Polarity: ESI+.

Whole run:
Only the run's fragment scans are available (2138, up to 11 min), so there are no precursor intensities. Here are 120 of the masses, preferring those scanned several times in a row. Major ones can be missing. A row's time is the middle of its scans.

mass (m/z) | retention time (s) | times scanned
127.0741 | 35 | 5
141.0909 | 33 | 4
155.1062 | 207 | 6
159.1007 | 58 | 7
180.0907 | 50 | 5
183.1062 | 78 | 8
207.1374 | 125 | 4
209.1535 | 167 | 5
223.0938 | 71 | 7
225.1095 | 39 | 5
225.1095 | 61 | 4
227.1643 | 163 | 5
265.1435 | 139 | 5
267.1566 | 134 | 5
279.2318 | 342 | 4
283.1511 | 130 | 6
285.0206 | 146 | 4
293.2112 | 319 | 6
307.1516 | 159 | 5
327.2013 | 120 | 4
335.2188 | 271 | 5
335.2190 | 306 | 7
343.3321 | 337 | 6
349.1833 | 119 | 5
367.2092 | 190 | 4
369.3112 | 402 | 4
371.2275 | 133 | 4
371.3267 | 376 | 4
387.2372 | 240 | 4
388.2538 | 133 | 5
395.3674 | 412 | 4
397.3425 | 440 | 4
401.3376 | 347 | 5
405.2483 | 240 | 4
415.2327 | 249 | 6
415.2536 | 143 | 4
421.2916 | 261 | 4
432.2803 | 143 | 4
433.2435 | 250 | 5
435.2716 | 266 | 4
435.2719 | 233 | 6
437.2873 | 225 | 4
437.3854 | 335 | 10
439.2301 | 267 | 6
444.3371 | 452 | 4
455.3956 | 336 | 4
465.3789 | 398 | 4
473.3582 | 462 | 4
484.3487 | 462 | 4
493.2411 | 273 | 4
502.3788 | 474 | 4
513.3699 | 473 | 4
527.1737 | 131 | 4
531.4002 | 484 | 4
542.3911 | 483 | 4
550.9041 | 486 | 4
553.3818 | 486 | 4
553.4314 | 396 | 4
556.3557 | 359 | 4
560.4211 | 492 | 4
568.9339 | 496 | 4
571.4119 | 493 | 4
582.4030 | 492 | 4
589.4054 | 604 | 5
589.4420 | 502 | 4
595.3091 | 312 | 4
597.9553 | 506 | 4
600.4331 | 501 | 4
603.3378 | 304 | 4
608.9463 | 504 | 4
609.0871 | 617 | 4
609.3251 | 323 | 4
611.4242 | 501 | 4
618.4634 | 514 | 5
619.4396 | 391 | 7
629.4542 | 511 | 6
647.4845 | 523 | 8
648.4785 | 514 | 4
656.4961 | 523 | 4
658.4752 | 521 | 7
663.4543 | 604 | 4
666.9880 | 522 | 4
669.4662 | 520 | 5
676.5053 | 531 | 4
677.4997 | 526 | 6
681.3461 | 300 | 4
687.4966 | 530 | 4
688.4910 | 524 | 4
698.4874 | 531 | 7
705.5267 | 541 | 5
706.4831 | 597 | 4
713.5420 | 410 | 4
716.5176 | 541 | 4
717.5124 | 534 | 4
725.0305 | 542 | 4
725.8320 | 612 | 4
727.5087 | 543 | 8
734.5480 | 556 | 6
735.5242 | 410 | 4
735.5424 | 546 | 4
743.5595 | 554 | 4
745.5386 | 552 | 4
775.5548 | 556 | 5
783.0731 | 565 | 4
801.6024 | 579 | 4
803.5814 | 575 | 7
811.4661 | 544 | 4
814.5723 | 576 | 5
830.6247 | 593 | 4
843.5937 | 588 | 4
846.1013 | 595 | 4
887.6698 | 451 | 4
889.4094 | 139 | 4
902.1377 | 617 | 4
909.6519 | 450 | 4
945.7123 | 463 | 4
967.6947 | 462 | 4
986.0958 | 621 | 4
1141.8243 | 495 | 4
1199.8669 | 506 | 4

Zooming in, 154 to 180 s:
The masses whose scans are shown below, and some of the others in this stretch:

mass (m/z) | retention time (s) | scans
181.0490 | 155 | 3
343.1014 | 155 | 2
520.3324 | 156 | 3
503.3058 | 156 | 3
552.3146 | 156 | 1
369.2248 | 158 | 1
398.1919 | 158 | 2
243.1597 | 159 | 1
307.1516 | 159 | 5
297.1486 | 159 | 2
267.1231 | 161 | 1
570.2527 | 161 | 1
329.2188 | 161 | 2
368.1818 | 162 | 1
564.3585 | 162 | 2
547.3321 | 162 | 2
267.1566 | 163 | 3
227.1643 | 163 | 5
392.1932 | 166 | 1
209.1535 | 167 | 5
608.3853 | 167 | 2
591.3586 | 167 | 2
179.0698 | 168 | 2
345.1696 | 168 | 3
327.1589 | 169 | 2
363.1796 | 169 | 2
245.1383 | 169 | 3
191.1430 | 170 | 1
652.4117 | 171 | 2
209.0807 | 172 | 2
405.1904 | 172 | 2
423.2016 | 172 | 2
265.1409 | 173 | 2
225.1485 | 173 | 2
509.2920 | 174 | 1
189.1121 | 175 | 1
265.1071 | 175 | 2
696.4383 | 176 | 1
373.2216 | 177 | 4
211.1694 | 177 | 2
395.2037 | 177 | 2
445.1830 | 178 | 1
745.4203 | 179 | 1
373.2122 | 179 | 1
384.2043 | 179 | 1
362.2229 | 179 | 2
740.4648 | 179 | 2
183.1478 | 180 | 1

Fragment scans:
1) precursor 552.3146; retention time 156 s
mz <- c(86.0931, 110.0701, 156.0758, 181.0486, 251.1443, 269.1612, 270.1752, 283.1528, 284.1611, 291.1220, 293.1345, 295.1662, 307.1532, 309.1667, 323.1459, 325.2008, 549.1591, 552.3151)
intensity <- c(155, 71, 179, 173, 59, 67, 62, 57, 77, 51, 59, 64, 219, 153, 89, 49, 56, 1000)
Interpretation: Ion formula probably C25H42N7O7+. A better scan would help confirm this.
Assigned peaks: 156.0758 C6H10N3O2+; 181.0486 C9H9O4+; 269.1612 C12H21N4O3+; 283.1528 C15H23O5+; 291.1220 C16H19O5+; 295.1662 C16H19N6+; 307.1532 C17H23O5+; 309.1667 C13H21N6O3+; 323.1459 C13H19N6O4+; 552.3151 precursor

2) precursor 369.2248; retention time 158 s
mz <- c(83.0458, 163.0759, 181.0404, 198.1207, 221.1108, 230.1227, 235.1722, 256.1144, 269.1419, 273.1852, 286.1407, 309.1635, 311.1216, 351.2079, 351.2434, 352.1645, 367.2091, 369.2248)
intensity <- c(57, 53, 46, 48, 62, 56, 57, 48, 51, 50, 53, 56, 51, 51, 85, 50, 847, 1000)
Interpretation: Ion formula probably C18H34NaO6+.

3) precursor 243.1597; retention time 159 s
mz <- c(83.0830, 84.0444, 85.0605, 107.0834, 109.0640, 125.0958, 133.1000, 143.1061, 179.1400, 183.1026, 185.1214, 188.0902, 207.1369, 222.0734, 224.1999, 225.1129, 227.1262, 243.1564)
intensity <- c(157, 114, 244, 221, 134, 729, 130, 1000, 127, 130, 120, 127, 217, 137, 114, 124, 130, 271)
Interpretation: Ion formula probably C13H23O4+.

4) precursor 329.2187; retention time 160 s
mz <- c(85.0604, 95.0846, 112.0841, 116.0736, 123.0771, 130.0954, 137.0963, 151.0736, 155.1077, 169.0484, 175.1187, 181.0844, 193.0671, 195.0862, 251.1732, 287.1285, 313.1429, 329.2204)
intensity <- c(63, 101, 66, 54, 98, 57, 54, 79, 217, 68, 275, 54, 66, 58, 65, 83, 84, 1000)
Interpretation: Low-mass fragments fit 137.0963 C9H13O+. No confident formula. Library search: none.

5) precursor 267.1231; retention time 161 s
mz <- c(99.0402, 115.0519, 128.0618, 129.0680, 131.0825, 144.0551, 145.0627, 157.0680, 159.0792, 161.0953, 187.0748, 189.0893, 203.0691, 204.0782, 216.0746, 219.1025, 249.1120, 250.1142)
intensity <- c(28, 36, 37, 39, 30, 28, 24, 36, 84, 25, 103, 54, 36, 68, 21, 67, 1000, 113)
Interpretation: Likely formula C14H18O5 ([M+H]+, ion C14H19O5+). A better scan would help confirm this.
Assigned peaks: 159.0792 C11H11O+; 187.0748 C12H11O2+; 249.1120 C14H17O4+

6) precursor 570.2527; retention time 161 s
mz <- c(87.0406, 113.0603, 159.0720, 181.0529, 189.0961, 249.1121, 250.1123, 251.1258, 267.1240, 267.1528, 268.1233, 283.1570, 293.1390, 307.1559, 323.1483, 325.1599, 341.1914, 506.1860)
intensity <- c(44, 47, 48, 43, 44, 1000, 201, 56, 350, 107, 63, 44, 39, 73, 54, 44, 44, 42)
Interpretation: Ion formula probably C27H40NO12+. Likely class: Lignan glycosides.
Assigned peaks: 113.0603 C6H9O2+; 249.1121 C14H17O4+; 267.1240 C17H17NO2+•; 323.1483 C17H23O6+

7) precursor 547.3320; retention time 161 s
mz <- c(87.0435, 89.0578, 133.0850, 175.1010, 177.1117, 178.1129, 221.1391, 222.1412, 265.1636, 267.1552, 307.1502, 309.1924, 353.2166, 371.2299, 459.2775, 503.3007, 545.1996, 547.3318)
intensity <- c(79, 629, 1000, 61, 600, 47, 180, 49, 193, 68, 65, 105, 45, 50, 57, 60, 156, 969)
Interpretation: [M+H]+ of C24H50O13; best candidate, uncertain: dodecaethylene glycol, OCCOCCOCCOCCOCCOCCOCCOCCOCCOCCOCCOCCO. A better scan would help confirm this.
Assigned peaks: 87.0435 C4H7O2+; 133.0850 C6H13O3+; 177.1117 C8H17O4+; 265.1636 C12H25O6+; 353.2166 C16H33O8+; 459.2775 C20H43O11+; 547.3318 precursor
Possible structures for C24H50O13 [M+H]+ (probability): dodecaethylene glycol, OCCOCCOCCOCCOCCOCCOCCOCCOCCOCCOCCOCCO (0.63); something else (0.37)

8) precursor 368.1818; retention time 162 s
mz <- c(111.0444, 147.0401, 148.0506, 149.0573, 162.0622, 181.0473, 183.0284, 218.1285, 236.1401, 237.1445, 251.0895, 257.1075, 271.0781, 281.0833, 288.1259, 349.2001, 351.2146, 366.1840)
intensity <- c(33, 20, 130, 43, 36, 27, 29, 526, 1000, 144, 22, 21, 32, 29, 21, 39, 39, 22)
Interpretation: Likely formula C17H25N3O6 ([M+H]+, ion C17H26N3O6+).
Assigned peaks: 148.0506 C7H6N3O+; 218.1285 C12H16N3O+; 236.1401 C14H20O3+•
Possible structures for C17H25N3O6 [M+H]+ (probability): CCCCCC(O)c1cnc2ccn(C3OC(CO)C(O)C3O)c(=O)n12 (in silico) (0.15); something else (0.85)

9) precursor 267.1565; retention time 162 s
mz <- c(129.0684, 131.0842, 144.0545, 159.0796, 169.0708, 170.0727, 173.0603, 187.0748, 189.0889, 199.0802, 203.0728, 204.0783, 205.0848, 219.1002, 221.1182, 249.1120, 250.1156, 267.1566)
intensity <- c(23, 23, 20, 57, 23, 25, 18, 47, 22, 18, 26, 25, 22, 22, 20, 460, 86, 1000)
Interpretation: Ion formula probably C13H24NaO4+. A better scan would help confirm this.

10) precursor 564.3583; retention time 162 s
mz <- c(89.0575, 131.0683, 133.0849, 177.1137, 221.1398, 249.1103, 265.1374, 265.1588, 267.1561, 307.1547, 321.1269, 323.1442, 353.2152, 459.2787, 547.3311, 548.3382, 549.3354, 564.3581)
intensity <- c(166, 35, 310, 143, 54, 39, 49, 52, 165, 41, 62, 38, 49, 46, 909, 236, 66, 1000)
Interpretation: Elutes with scan 7, and the two masses fit one molecule, C24H50O13, as [M+H]+ there and [M+NH4]+ here. [M+NH4]+ of C24H50O13, probably dodecaethylene glycol, OCCOCCOCCOCCOCCOCCOCCOCCOCCOCCOCCOCCO. A better scan would help confirm this.
Assigned peaks: 133.0849 C6H13O3+; 177.1137 C11H15NO+•; 265.1588 C19H21O+; 307.1547 C17H23O5+; 459.2787 C20H43O11+; 547.3311 C24H51O13+; 564.3581 precursor
Possible structures for C24H50O13 [M+NH4]+ (probability): dodecaethylene glycol, OCCOCCOCCOCCOCCOCCOCCOCCOCCOCCOCCOCCO (0.78); COC(COCCOCCOCCOCCOCCOCCOCCOCCOCCOCCO)OC (0.04); something else (0.18)

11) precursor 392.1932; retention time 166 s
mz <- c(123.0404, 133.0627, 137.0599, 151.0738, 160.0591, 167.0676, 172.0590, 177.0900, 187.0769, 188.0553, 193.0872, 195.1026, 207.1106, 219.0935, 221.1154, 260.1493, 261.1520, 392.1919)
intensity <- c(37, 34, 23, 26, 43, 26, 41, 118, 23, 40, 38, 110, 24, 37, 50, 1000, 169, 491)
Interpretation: Reads as magnesium adduct ion (MgC16H33N2O5Cl+).

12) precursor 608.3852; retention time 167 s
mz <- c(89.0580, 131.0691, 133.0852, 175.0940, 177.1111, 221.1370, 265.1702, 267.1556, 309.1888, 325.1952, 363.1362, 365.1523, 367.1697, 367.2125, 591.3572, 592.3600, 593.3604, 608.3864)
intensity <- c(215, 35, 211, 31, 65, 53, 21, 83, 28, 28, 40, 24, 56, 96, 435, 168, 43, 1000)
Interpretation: [M+NH4]+ of C26H54O14, probably HO-PEG13-OH, OCCOCCOCCOCCOCCOCCOCCOCCOCCOCCOCCOCCOCCO.
Assigned peaks: 131.0691 C6H11O3+; 133.0852 C6H13O3+; 177.1111 C8H17O4+; 221.1370 C10H21O5+; 325.1952 C25H25+; 591.3572 C26H55O14+; 608.3864 precursor
Possible structures for C26H54O14 [M+NH4]+ (probability): HO-PEG13-OH, OCCOCCOCCOCCOCCOCCOCCOCCOCCOCCOCCOCCOCCO (0.84); something else (0.16)

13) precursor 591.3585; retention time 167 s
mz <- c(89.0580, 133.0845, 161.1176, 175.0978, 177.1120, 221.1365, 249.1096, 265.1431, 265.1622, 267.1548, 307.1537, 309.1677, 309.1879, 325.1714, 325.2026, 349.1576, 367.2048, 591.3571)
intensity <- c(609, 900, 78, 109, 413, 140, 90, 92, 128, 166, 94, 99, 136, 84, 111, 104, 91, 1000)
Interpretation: Elutes with scan 12, and the two masses fit one molecule, C26H54O14, as [M+NH4]+ there and [M+H]+ here. The ion is then C26H55O14+.

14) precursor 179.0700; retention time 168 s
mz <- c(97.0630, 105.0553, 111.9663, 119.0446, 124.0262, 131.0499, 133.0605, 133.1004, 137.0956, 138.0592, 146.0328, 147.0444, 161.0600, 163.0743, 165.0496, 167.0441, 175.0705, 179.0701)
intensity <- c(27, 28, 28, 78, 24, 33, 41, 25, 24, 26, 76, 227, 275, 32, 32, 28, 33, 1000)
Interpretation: [M+H]+ of C10H10O3; a weak lead is Coniferyl aldehyde, COc1cc(C=CC=O)ccc1O or something close to it. Likely class: Phenols.
Assigned peaks: 131.0499 C9H7O+; 147.0444 C9H7O2+; 161.0600 C10H9O2+; 179.0701 precursor
Possible structures for C10H10O3 [M+H]+ (probability): Coniferyl aldehyde, COc1cc(C=CC=O)ccc1O (0.25); 3-(3-hydroxy-4-methoxyphenyl)prop-2-enal, COc1ccc(C=CC=O)cc1O (0.12); 3-(2-hydroxy-3-methoxyphenyl)prop-2-enal, COc1cccc(C=CC=O)c1O (0.06); something else (0.57)

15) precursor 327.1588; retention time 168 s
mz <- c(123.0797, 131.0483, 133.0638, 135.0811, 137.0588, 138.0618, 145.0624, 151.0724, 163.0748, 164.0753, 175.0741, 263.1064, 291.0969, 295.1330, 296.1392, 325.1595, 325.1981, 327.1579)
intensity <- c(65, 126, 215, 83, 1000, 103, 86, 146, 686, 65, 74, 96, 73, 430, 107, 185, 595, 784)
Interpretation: [M+H-2H2O]+ of C20H26O6; best candidate, uncertain: Secoisolariciresinol, COc1cc(CC(CO)C(CO)Cc2ccc(O)c(OC)c2)ccc1O.
Assigned peaks: 123.0797 C8H11O+; 131.0483 C9H7O+; 133.0638 C9H9O+; 135.0811 C9H11O+; 137.0588 C8H9O2+; 163.0748 C10H11O2+; 175.0741 C11H11O2+; 263.1064 C18H15O2+; 295.1330 C19H19O3+; 327.1579 precursor
Possible structures (probability): Secoisolariciresinol, COc1cc(CC(CO)C(CO)Cc2ccc(O)c(OC)c2)ccc1O as [M+H-2H2O]+ (0.63); 3,4-Divanillyltetrahydrofuran, COc1cc(CC2COCC2Cc2ccc(O)c(OC)c2)ccc1O as [M+H-H2O]+ (0.05); CC=Cc1cc(OC)c2c(c1)C(C)C(c1ccc(O)c(OC)c1)O2 as [M+H]+ (0.04); something else (0.28)

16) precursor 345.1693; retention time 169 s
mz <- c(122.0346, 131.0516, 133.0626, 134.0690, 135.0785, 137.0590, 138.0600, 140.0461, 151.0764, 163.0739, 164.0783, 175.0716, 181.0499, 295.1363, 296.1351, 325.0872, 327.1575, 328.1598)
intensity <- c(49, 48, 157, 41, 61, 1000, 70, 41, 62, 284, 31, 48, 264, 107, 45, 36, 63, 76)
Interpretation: Appears at about the same time as scan 15, and the two masses fit one molecule, C20H26O6, as [M+H-2H2O]+ there and [M+H-H2O]+ here. That would make the ion C20H25O5+.
Assigned peaks: 137.0590 C8H9O2+; 181.0499 C9H9O4+; 327.1575 C20H23O4+
Possible structures (probability): Secoisolariciresinol, COc1cc(CC(CO)C(CO)Cc2ccc(O)c(OC)c2)ccc1O as [M+H-H2O]+ (0.09); 3,4-Divanillyltetrahydrofuran, COc1cc(CC2COCC2Cc2ccc(O)c(OC)c2)ccc1O as [M+H]+ (0.06); something else (0.85)

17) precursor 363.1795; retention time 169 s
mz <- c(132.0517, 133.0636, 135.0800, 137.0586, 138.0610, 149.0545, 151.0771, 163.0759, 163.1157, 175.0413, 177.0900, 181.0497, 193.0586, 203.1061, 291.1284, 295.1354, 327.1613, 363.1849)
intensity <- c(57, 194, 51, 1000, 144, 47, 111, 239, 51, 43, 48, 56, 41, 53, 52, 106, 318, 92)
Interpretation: Elutes with scan 15, and together they fit one molecule, C20H26O6, as [M+H-2H2O]+ there and [M+H]+ here. [M+H]+ of C20H26O6; a weak lead is Secoisolariciresinol, COc1cc(CC(CO)C(CO)Cc2ccc(O)c(OC)c2)ccc1O or something close to it. A better scan would help confirm this.
Assigned peaks: 133.0636 C9H9O+; 135.0800 C9H11O+; 137.0586 C8H9O2+; 163.0759 C10H11O2+; 177.0900 C11H13O2+; 181.0497 C9H9O4+; 203.1061 C13H15O2+
Possible structures for C20H26O6 [M+H]+ (probability): Secoisolariciresinol, COc1cc(CC(CO)C(CO)Cc2ccc(O)c(OC)c2)ccc1O (0.32); Tetrahydrodehydrodiconiferyl alcohol, COc1cc(CC(CO)c2cc(CCCO)cc(OC)c2O)ccc1O (0.11); COc1cc(CC(CO)C(CO)Cc2ccc(O)c(CO)c2)ccc1O (0.06); something else (0.51)

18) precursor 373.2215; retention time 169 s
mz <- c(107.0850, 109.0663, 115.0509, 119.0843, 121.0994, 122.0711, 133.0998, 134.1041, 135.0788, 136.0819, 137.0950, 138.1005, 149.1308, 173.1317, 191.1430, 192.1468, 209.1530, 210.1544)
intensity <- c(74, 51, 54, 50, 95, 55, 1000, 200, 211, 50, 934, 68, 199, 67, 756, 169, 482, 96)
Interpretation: Likely formula C19H32O7 ([M+H]+, ion C19H33O7+). A better scan would help confirm this.
Assigned peaks: 107.0850 C8H11+; 119.0843 C9H11+; 137.0950 C9H13O+; 173.1317 C13H17+; 191.1430 C13H19O+; 209.1530 C13H21O2+

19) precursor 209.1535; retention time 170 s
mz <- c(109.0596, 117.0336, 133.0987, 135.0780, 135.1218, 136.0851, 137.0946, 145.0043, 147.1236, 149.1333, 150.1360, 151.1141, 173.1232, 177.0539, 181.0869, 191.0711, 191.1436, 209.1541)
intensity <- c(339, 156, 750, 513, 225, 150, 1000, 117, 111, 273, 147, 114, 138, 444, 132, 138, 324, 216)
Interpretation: Ion formula C13H21O2+; adduct and structure open. Much of the strong signal is not assigned to this ion.

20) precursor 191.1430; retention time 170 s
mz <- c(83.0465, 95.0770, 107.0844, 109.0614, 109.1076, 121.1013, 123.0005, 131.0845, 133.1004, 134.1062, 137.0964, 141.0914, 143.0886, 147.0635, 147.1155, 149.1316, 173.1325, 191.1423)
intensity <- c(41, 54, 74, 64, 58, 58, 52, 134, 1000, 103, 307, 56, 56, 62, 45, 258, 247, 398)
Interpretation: Ion formula C13H19O+; adduct and structure open. A better scan would help confirm this.
Assigned peaks: 107.0844 C8H11+; 121.1013 C9H13+; 131.0845 C10H11+; 133.1004 C10H13+; 137.0964 C9H13O+; 149.1316 C11H17+; 173.1325 C13H17+; 191.1423 precursor

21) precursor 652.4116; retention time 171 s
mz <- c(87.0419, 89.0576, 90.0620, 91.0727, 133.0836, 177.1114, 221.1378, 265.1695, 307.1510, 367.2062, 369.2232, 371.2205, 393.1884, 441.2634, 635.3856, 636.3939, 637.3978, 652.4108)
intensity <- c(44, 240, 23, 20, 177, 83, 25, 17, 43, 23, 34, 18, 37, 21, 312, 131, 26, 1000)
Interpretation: Ion formula C28H62NO15+; adduct and structure open. A better scan would help confirm this.

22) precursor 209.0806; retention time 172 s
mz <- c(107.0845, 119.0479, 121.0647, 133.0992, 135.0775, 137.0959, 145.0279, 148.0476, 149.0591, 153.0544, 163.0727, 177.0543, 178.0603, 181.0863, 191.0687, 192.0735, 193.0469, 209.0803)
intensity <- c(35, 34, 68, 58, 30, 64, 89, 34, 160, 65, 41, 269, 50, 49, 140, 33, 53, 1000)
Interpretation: Likely formula C11H12O4 ([M+H]+, ion C11H13O4+). A better scan would help confirm this.
Assigned peaks: 107.0845 C8H11+; 121.0647 C8H9O+; 137.0959 C9H13O+; 145.0279 C9H5O2+; 149.0591 C9H9O2+; 153.0544 C8H9O3+; 177.0543 C10H9O3+; 181.0863 C10H13O3+; 209.0803 precursor
Possible structures for C11H12O4 [M+H]+ (probability): Sinapaldehyde, COc1cc(C=CC=O)cc(OC)c1O (0.31); Methyl ferulate, COC(=O)C=Cc1ccc(O)c(OC)c1 (0.03); something else (0.66)

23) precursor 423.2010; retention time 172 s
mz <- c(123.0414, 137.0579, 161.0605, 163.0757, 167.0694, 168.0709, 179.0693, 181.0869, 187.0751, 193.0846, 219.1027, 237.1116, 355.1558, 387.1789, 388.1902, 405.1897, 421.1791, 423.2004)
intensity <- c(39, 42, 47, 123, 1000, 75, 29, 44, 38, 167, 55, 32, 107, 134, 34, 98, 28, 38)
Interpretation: Ion formula C22H31O8+; adduct and structure open. Another ion of the same compound would help confirm this.
Assigned peaks: 163.0757 C10H11O2+; 167.0694 C9H11O3+; 387.1789 C22H27O6+; 405.1897 C22H29O7+; 423.2004 precursor

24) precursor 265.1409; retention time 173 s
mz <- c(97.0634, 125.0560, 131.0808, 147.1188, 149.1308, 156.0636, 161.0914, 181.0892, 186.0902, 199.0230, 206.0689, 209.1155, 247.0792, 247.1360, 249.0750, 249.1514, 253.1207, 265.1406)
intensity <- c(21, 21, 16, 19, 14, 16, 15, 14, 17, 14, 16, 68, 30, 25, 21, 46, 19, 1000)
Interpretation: Ion formula probably C13H22NaO4+. A better scan would help confirm this.

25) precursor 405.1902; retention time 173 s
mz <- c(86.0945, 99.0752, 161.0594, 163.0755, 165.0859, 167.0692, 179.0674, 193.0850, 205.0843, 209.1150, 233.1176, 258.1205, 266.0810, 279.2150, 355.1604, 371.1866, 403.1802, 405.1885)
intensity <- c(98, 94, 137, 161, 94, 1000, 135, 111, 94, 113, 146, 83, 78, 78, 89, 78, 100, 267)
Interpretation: Likely formula C22H28O7 ([M+H]+, ion C22H29O7+).
Assigned peaks: 161.0594 C10H9O2+; 163.0755 C10H11O2+; 167.0692 C9H11O3+; 193.0850 C11H13O3+; 233.1176 C14H17O3+; 405.1885 precursor
Possible structures for C22H28O7 [M+H]+ (probability): COc1cc(CCC(=O)CC(O)CCc2cc(OC)c(O)c(OC)c2)ccc1O (0.15); something else (0.85)

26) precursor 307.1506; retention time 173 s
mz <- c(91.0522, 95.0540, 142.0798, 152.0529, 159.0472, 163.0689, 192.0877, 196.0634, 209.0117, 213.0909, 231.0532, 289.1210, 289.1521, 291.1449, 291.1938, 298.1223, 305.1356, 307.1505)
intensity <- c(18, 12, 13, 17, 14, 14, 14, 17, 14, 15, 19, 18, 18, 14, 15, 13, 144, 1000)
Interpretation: Ion formula probably C15H24NaO5+. A better scan would help confirm this.

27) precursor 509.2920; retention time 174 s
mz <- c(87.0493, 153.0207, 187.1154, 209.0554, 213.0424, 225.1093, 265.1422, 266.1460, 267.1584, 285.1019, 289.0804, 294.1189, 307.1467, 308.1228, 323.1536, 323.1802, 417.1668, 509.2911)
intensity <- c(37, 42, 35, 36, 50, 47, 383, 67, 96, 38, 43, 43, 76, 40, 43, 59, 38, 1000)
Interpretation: Ion formula C22H46NaO11+; adduct and structure open. Another ion of the same compound would help confirm this.
Assigned peaks: 265.1422 C15H21O4+; 267.1584 C15H23O4+; 509.2911 precursor

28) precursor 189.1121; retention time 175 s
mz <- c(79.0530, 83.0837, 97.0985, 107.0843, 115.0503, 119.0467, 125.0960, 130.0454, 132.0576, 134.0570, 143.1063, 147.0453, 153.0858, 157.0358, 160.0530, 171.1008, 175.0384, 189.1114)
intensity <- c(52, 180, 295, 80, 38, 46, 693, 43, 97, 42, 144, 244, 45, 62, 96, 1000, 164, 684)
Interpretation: [M+H]+ of C9H16O4; best candidate, uncertain: Azelaic acid, O=C(O)CCCCCCCC(=O)O. Likely class: Fatty Acyls. A better scan would help confirm this.
Assigned peaks: 125.0960 C8H13O+; 143.1063 C8H15O2+; 171.1008 C9H15O3+; 189.1114 precursor
Possible structures for C9H16O4 [M+H]+ (probability): Azelaic acid, O=C(O)CCCCCCCC(=O)O (0.50); something else (0.50)

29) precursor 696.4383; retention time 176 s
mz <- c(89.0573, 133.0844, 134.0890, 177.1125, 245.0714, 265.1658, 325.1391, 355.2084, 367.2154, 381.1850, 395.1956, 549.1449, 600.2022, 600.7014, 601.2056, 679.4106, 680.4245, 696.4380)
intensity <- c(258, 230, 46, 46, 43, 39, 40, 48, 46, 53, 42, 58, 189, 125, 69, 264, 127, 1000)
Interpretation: Best structure, with high confidence: HO-PEG15-OH, OCCOCCOCCOCCOCCOCCOCCOCCOCCOCCOCCOCCOCCOCCOCCO (C30H62O16, [M+NH4]+).

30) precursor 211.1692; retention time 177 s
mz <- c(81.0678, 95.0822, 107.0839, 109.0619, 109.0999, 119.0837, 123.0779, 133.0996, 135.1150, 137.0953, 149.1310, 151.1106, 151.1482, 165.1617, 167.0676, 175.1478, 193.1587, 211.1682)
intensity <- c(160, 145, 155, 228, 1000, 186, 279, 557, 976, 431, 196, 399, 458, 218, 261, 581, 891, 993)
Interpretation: Ion formula C13H23O2+; adduct and structure open. A better scan would help confirm this.

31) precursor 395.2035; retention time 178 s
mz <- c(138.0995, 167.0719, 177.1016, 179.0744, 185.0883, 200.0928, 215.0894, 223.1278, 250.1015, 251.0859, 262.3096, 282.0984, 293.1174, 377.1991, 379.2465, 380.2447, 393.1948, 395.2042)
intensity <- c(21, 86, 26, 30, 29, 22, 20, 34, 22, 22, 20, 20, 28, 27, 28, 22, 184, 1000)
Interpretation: Appears at about the same time as scan 18, and the two masses fit one molecule, C19H32O7, as [M+H]+ there and [M+Na]+ here. That would make the ion C19H32NaO7+.

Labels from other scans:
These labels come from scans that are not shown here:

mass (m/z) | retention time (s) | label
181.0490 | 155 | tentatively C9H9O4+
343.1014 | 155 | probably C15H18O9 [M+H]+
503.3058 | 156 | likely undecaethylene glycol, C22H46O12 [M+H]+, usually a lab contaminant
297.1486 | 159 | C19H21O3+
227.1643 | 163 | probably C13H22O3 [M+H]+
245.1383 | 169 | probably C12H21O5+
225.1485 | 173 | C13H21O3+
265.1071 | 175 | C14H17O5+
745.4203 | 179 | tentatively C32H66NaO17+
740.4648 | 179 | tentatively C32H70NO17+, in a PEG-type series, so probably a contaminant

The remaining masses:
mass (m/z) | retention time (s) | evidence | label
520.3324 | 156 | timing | probably [M+NH4]+ of the molecule that gives 503.3058 (likely undecaethylene glycol), usually a lab contaminant
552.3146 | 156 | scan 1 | tentatively C25H42N7O7+
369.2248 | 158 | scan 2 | tentatively C18H34NaO6+
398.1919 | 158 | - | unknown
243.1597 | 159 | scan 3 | tentatively C13H23O4+
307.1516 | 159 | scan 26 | tentatively C15H24NaO5+
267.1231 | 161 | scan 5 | probably C14H18O5 [M+H]+
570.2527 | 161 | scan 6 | tentatively C27H40NO12+
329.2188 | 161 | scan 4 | unknown
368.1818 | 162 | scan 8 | probably C17H25N3O6 [M+H]+
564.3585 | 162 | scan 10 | likely dodecaethylene glycol, C24H50O13 [M+NH4]+, usually a lab contaminant
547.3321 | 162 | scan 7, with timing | probably [M+H]+ of the molecule that gives 564.3585 (likely dodecaethylene glycol), usually a lab contaminant
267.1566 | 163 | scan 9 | tentatively C13H24NaO4+
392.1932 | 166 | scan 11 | probably a magnesium adduct ion
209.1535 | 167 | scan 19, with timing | probably [M+H-H2O]+ of the molecule that gives 227.1643 (C13H22O3)
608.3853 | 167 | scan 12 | likely HO-PEG13-OH, C26H54O14 [M+NH4]+, usually a lab contaminant
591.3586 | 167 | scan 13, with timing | probably [M+H]+ of the molecule that gives 608.3853 (likely HO-PEG13-OH), usually a lab contaminant
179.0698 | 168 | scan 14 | tentatively Coniferyl aldehyde or an isomer, C10H10O3 [M+H]+
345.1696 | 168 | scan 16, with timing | probably [M+H-H2O]+ of the molecule that gives 363.1796 (tentatively Secoisolariciresinol or an isomer)
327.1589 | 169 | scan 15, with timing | probably [M+H-2H2O]+ of the molecule that gives 363.1796 (tentatively Secoisolariciresinol or an isomer)
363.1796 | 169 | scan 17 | tentatively Secoisolariciresinol or an isomer, C20H26O6 [M+H]+
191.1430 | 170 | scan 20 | probably C13H19O+
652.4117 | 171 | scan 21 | probably C28H62NO15+, in a PEG-type series, so probably a contaminant
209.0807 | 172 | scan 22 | probably C11H12O4 [M+H]+
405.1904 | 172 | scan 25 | probably C22H28O7 [M+H]+
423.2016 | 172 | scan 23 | probably C22H31O8+
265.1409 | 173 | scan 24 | tentatively C13H22NaO4+
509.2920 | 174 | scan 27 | probably C22H46NaO11+
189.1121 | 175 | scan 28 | tentatively Azelaic acid, C9H16O4 [M+H]+
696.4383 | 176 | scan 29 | likely HO-PEG15-OH, C30H62O16 [M+NH4]+, usually a lab contaminant
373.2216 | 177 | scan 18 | probably C19H32O7 [M+H]+
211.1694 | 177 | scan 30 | probably C13H23O2+
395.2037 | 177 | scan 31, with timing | probably [M+Na]+ of the molecule that gives 373.2216 (C19H32O7)
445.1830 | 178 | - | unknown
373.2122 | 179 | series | likely an ethoxylated polymer, one of a series 44.026 Da apart in neutral mass
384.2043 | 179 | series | likely an ethoxylated polymer, one of a series 44.026 Da apart in neutral mass
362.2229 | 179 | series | likely an ethoxylated polymer, one of a series 44.026 Da apart in neutral mass
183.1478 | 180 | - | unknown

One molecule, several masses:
- At 156 s, 2 masses probably come from one molecule, likely undecaethylene glycol (C22H46O12), usually a lab contaminant: 503.3058 [M+H]+ and 520.3324 [M+NH4]+.
- At 162 s, 2 masses probably come from one molecule, likely dodecaethylene glycol (C24H50O13), usually a lab contaminant: 564.3585 [M+NH4]+ and 547.3321 [M+H]+.
- At 163 s, 2 masses probably come from one molecule, C13H22O3: 227.1643 [M+H]+ and 209.1535 [M+H-H2O]+.
- At 167 s, 2 masses probably come from one molecule, likely HO-PEG13-OH (C26H54O14), usually a lab contaminant: 608.3853 [M+NH4]+ and 591.3586 [M+H]+.
- At 169 s, 3 masses probably come from one molecule, tentatively Secoisolariciresinol or an isomer (C20H26O6): 363.1796 [M+H]+, 345.1696 [M+H-H2O]+ and 327.1589 [M+H-2H2O]+.
- At 177 s, 2 masses probably come from one molecule, C19H32O7: 373.2216 [M+H]+ and 395.2037 [M+Na]+.